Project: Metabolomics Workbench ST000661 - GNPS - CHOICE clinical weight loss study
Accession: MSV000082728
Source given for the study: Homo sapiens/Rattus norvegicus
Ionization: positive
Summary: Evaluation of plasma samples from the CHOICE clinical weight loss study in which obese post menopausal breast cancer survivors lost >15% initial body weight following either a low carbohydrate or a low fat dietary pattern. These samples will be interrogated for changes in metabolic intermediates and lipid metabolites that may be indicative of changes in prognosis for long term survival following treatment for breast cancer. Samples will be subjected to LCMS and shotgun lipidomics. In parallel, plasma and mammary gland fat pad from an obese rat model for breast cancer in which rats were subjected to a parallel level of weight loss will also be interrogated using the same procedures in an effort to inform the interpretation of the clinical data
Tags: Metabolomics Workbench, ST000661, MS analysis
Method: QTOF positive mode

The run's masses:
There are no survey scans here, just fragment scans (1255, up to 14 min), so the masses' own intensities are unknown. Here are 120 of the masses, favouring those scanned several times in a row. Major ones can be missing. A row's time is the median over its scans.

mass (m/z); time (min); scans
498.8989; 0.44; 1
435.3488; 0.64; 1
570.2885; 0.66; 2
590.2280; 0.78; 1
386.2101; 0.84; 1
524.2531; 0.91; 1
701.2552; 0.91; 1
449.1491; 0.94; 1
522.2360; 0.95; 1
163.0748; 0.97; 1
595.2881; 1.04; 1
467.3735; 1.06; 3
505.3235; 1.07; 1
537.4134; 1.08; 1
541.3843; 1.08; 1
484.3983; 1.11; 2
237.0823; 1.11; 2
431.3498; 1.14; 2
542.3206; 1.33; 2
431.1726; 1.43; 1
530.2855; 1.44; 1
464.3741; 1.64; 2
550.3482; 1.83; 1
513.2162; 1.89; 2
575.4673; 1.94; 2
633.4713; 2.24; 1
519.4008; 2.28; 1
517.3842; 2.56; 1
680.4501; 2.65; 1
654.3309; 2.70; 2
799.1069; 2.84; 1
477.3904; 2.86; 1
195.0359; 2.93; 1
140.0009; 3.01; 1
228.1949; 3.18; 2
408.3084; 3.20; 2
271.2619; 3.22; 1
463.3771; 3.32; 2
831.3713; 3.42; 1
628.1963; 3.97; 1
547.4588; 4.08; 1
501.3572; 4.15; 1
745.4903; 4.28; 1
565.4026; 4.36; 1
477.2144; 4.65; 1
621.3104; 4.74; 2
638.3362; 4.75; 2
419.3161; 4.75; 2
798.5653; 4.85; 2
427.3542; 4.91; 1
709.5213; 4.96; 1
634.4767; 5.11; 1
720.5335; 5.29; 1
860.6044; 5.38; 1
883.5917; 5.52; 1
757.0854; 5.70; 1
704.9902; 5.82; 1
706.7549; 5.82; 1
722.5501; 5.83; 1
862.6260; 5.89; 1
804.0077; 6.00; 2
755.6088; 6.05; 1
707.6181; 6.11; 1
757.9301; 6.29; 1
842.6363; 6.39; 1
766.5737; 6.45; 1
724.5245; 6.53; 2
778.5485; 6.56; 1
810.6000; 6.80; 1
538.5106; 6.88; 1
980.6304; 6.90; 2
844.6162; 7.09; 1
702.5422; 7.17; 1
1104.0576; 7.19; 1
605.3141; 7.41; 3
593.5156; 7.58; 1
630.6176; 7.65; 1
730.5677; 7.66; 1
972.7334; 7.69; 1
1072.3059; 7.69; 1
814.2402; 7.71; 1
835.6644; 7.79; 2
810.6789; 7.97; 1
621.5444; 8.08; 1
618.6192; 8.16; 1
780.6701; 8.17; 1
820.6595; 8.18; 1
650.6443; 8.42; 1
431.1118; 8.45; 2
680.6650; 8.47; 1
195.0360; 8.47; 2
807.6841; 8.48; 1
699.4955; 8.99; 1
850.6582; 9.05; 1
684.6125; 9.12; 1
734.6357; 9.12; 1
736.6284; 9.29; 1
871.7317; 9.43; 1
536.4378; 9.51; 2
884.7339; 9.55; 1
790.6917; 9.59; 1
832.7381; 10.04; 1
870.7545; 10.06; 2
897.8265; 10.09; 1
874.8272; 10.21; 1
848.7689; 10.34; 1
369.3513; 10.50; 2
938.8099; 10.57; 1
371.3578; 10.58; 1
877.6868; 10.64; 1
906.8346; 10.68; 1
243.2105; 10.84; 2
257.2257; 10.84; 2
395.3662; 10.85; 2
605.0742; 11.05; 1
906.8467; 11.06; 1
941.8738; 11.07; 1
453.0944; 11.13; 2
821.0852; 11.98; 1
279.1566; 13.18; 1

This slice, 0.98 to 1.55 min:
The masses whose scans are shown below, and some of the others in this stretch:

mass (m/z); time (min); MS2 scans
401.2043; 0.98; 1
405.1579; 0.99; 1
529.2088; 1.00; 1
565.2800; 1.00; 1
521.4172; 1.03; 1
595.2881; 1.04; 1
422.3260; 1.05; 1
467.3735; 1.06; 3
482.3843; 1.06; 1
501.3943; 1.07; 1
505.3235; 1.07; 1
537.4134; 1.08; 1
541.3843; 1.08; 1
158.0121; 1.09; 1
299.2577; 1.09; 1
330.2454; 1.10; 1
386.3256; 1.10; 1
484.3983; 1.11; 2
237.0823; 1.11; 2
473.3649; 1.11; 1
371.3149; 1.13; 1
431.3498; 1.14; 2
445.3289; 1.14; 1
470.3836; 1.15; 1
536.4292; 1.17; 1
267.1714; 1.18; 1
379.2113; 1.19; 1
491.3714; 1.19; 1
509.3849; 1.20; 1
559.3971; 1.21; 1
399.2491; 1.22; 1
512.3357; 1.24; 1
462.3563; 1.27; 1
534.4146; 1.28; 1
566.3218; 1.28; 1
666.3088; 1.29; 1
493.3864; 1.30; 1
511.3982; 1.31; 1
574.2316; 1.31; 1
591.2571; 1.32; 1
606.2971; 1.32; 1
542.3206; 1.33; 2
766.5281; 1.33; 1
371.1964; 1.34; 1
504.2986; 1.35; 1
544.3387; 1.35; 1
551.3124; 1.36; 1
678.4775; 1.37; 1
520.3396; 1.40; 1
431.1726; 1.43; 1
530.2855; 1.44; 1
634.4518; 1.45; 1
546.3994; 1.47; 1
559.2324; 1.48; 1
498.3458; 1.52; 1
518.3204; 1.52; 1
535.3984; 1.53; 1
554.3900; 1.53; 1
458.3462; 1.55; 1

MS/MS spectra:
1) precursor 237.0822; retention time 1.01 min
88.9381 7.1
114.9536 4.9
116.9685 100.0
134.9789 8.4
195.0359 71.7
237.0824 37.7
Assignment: Reads as inorganic or metal-containing ion.

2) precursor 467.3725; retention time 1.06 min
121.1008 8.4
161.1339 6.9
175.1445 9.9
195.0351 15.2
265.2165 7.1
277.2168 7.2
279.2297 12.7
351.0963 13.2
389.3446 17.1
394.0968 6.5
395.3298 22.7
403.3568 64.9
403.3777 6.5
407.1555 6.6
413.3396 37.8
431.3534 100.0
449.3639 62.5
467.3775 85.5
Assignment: Precursor loses H2O to 449.3639, 2 H2O to 431.3534, CH2O2 + H2O to 403.3568. Formula candidates: C28H51O5+, score 0.96. The first would be C28H50O5 as [M+H]+. Assuming C28H51O5+: fragments: 449.3639 C28H49O4+, 431.3534 C28H47O3+, 403.3568 C27H47O2+, 395.3298 C28H43O+, 277.2168 C18H29O2+, 265.2165 C17H29O2+, 121.1008 C9H13+. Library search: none.

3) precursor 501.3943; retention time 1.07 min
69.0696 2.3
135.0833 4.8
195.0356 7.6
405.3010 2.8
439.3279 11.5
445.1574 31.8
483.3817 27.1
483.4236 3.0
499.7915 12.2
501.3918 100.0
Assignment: Tentative composition C32H53O4+. This scan alone may not settle the call.

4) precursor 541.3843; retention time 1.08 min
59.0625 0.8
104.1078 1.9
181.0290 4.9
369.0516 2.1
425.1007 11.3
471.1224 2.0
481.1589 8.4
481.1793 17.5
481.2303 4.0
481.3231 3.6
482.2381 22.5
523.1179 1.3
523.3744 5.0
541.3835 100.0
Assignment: Precursor loses H2O to 523.3744. Fragments with one fitting formula: 104.1078 C5H14NO+. No formula scored well. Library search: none.

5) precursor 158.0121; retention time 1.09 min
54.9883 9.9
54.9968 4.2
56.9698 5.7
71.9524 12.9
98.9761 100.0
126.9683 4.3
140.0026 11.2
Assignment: Reads as inorganic or metal-containing ion.

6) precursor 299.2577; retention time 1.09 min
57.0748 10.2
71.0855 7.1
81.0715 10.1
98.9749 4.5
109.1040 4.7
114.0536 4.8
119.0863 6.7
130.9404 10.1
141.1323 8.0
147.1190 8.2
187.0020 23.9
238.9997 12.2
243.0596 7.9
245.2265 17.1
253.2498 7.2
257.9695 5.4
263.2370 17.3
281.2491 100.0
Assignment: C18H35O3+; most likely C18H34O3 as [M+H]+. No structure assigned. This scan alone may not settle the call.
Chance of each structure for C18H34O3 [M+H]+: FA 18:1+1O, CCCCCCCCC1OC1CCCCCCCC(=O)O: 25% | 12-Oxooctadecanoic acid, CCCCCCC(=O)CCCCCCCCCCC(=O)O: 11% | 10-Oxooctadecanoic acid, CCCCCCCCC(=O)CCCCCCCCC(=O)O: 6% | something else: 58%
Fragment ions: m/z 71.0855 C5H11+ | m/z 119.0863 C9H11+ | m/z 245.2265 C18H29+ loss of 3 H2O | m/z 263.2370 C18H31O+ loss of 2 H2O | m/z 281.2491 C18H33O2+ loss of H2O

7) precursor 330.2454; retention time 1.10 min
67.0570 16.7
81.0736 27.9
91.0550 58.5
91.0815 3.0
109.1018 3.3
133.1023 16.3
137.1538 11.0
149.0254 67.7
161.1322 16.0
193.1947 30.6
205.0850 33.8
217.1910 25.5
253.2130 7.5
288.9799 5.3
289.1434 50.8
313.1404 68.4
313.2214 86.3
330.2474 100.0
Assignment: Fragments with one fitting formula: 91.0550 C7H7+. Commonly read as 91.0550 (benzyl or tropylium), though other structures fit. No formula scored well. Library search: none.

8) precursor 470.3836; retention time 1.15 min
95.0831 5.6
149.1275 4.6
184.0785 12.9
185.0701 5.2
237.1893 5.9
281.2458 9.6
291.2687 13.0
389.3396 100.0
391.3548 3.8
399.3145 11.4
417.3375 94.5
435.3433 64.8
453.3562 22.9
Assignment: Tentative composition C27H52NO5+. This scan alone may not settle the call.

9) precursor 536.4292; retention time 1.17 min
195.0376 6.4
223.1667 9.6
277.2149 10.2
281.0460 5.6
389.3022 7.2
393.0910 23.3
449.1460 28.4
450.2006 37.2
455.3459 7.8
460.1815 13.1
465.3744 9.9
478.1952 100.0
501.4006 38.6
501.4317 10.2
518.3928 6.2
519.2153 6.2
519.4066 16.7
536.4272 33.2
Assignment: Tentative composition C32H58NO5+. This scan alone may not settle the call. Much of the strong signal is not assigned to this ion.

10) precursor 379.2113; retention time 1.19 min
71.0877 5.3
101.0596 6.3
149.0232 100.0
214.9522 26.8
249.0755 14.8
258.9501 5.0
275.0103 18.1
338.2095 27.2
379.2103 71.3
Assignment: Tentative composition C21H31O6+. Class: Benzene and substituted derivatives.
Fragment ions: m/z 101.0596 C5H9O2+ | m/z 149.0232 C8H5O3+ | m/z 249.0755 C13H13O5+ loss of C8H18O | m/z 338.2095 C19H30O5+• | m/z 379.2103 C21H31O6+ (precursor)

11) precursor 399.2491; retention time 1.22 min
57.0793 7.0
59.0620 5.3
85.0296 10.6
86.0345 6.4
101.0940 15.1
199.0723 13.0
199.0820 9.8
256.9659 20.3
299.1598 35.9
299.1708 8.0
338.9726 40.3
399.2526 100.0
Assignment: Tentative composition C18H40O7P+.

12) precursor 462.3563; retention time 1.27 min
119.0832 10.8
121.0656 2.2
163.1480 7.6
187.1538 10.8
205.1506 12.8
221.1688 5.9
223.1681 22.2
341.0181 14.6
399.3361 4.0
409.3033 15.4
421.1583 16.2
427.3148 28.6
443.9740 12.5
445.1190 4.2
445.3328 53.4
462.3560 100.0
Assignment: Ion formula C28H48NO4+; adduct and structure open.

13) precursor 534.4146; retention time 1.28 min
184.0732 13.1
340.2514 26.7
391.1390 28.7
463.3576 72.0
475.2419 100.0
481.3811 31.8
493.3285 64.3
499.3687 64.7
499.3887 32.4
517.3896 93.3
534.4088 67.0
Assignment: Tentative composition C32H56NO5+. This scan alone may not settle the call.

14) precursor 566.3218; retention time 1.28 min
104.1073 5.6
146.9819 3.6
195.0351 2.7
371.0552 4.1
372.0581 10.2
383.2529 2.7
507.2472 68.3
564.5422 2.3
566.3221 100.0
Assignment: C28H50NNaO7P+; most likely C28H50NO7P as [M+Na]+. No structure assigned. Class: Glycerophospholipids.
Fragment ions: m/z 104.1073 C5H14NO+ | m/z 146.9819 C2H5NaO4P+ | m/z 507.2472 C25H41NaO7P+ loss of C3H9N | m/z 566.3221 C28H50NNaO7P+ (precursor)

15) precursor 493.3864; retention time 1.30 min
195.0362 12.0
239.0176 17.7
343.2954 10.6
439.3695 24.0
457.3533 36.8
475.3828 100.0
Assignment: Ion formula C30H53O5+; adduct and structure open. This scan alone may not settle the call.

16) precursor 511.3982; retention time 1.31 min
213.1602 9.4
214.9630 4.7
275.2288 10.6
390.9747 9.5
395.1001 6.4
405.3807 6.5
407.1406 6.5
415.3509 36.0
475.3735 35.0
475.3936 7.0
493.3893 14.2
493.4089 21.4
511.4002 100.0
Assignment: Tentative composition C30H55O6+. This ion alone may not settle the call.

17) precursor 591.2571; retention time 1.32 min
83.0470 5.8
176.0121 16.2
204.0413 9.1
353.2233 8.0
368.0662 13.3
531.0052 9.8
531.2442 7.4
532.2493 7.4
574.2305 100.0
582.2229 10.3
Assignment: Precursor loses NH3 to 574.2305. No formula scored well. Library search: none.

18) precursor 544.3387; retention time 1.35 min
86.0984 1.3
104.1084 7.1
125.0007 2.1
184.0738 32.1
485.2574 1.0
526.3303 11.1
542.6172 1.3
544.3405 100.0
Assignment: Elutes with scan 14, and together they fit one molecule, C28H50NO7P, as [M+Na]+ there and [M+H]+ here. Fragments are those of a lysophosphatidylcholine. Mass fits LPC 20:4, C28H50NO7P, as [M+H]+. Double-bond position and branching are not determined.
Fragment ions: m/z 125.0007 C2H6O4P+ | m/z 184.0738 C5H15NO4P+ | m/z 526.3303 C28H49NO6P+ loss of H2O | m/z 544.3405 C28H51NO7P+ (precursor)

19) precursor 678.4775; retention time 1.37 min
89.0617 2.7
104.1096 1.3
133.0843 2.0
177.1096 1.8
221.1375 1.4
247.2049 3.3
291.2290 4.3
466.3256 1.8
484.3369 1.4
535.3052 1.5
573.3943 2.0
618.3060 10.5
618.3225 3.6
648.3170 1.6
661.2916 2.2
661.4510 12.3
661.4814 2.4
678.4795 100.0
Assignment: Ion formula C35H68NO11+; adduct and structure open. This scan alone may not settle the call.

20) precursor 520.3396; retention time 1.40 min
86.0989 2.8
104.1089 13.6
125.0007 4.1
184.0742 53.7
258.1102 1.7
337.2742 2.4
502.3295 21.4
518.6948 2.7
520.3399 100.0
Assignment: Tentatively the lipid LPC 18:2 (C26H50NO7P, [M+H]+).
Fragment ions: m/z 125.0007 C2H6O4P+ | m/z 184.0742 C5H15NO4P+ | m/z 337.2742 C21H37O3+ loss of C5H14NO4P | m/z 502.3295 C26H49NO6P+ loss of H2O | m/z 520.3399 C26H51NO7P+ (precursor)

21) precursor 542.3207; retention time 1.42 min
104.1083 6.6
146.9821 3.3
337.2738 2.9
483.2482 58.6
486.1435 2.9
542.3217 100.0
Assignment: Comes out with scan 20, and the two masses fit one molecule, C26H50NO7P, as [M+H]+ there and [M+Na]+ here. The ion is then C26H50NNaO7P+.
Fragment ions: m/z 146.9821 C2H5NaO4P+ | m/z 337.2738 C21H37O3+ | m/z 483.2482 C23H41NaO7P+ loss of C3H9N | m/z 542.3217 C26H50NNaO7P+ (precursor)

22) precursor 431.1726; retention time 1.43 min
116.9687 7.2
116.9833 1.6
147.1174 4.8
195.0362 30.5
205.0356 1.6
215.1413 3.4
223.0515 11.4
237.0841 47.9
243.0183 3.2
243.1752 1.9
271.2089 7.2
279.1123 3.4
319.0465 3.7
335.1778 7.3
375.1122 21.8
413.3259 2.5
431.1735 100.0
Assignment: Precursor loses C4H8 to 375.1122. Fragments with one fitting formula: 147.1174 C11H15+. No formula scored well. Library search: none.

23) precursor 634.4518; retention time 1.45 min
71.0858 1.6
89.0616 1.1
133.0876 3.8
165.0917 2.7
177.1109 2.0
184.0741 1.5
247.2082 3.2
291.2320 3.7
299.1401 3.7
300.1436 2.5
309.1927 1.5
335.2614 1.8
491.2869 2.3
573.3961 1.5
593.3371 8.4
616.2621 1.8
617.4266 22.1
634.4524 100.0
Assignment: [M+NH4]+ of C33H60O10, probably Nonoxynol-9, CCCCCCCCCc1ccc(OCCOCCOCCOCCOCCOCCOCCOCCOCCO)cc1.
Chance of each structure for C33H60O10 [M+NH4]+: Nonoxynol-9, CCCCCCCCCc1ccc(OCCOCCOCCOCCOCCOCCOCCOCCOCCO)cc1: 75% | something else: 25%
Fragment ions: m/z 71.0858 C5H11+ from *CCCCC | m/z 165.0917 C10H13O2+ | m/z 291.2320 C19H31O2+ from *CCOCCOc1ccc(CCCCCCCCC)cc1 | m/z 300.1436 C14H22NO6+ | m/z 491.2869 C24H43O10+ from *c1ccc(OCCOCCOCCOCCOCCOCCOCCOCCOCCO)cc1 | m/z 617.4266 C33H61O10+ loss of NH3 | m/z 634.4524 C33H64NO10+ (precursor)

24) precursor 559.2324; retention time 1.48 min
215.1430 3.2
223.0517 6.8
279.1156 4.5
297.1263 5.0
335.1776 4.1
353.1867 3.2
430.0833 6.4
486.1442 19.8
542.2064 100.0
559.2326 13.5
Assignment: Precursor loses NH3 to 542.2064. No formula scored well. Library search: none.

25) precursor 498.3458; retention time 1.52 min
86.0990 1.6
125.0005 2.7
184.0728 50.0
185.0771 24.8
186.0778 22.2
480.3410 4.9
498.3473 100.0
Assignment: Ion formula C24H51NO7P+; adduct and structure open. Class: Glycerophospholipids. The selected precursor is its M+2 isotope peak.

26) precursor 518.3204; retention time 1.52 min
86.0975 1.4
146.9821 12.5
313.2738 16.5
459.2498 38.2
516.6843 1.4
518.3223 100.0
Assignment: Tentatively the lipid LPC 16:0 (C24H50NO7P, [M+Na]+).
Fragment ions: m/z 146.9821 C2H5NaO4P+ | m/z 313.2738 C19H37O3+ | m/z 459.2498 C21H41NaO7P+ loss of C3H9N | m/z 518.3223 C24H50NNaO7P+ (precursor)

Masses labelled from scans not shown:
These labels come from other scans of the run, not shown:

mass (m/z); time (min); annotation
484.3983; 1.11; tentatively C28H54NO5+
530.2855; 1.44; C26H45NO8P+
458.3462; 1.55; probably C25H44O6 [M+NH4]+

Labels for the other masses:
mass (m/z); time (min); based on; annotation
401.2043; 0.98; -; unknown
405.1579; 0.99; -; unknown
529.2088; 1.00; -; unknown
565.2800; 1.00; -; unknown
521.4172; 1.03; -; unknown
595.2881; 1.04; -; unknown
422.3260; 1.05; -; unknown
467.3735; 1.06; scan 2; unknown
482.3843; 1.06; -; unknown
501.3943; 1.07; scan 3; tentatively C32H53O4+
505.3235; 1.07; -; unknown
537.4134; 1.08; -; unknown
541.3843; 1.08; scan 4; unknown
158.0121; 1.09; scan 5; probably an inorganic or metal-containing ion
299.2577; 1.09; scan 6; probably C18H34O3 [M+H]+
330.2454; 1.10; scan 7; unknown
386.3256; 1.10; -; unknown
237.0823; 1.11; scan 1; probably an inorganic or metal-containing ion
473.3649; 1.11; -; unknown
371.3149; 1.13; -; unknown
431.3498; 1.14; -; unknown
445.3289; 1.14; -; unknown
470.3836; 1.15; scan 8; tentatively C27H52NO5+
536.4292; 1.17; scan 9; tentatively C32H58NO5+ (the spectrum may be mixed)
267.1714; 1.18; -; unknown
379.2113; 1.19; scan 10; tentatively C21H31O6+
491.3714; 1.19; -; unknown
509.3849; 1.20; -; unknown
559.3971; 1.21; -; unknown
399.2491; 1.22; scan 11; tentatively C18H40O7P+
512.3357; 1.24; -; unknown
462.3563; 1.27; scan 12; probably C28H48NO4+
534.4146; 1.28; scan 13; tentatively C32H56NO5+
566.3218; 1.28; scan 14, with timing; probably [M+Na]+ of the molecule that gives 544.3387 (LPC 20:4)
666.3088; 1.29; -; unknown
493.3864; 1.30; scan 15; probably C30H53O5+
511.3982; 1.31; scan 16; tentatively C30H55O6+
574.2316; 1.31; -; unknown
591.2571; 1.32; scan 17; unknown
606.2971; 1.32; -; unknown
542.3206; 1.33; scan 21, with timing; probably [M+Na]+ of the molecule that gives 520.3396 (tentatively LPC 18:2)
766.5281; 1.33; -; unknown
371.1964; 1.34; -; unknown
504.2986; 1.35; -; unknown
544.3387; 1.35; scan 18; LPC 20:4, C28H50NO7P [M+H]+
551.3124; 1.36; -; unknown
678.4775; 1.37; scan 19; probably C35H68NO11+
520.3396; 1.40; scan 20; tentatively LPC 18:2, C26H50NO7P [M+H]+
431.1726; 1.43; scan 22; unknown
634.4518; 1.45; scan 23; likely Nonoxynol-9, C33H60O10 [M+NH4]+, usually a lab contaminant
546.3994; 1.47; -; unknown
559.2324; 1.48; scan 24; unknown
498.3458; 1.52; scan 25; perhaps an isotope peak of C24H51NO7P+
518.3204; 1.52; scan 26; tentatively LPC 16:0, C24H50NO7P [M+Na]+
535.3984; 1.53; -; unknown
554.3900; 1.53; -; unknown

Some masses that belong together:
- At 1.35 min, 2 masses probably come from one molecule, LPC 20:4 (C28H50NO7P): 544.3387 [M+H]+ and 566.3218 [M+Na]+.
- At 1.40 min, 2 masses probably come from one molecule, tentatively LPC 18:2 (C26H50NO7P): 520.3396 [M+H]+ and 542.3206 [M+Na]+.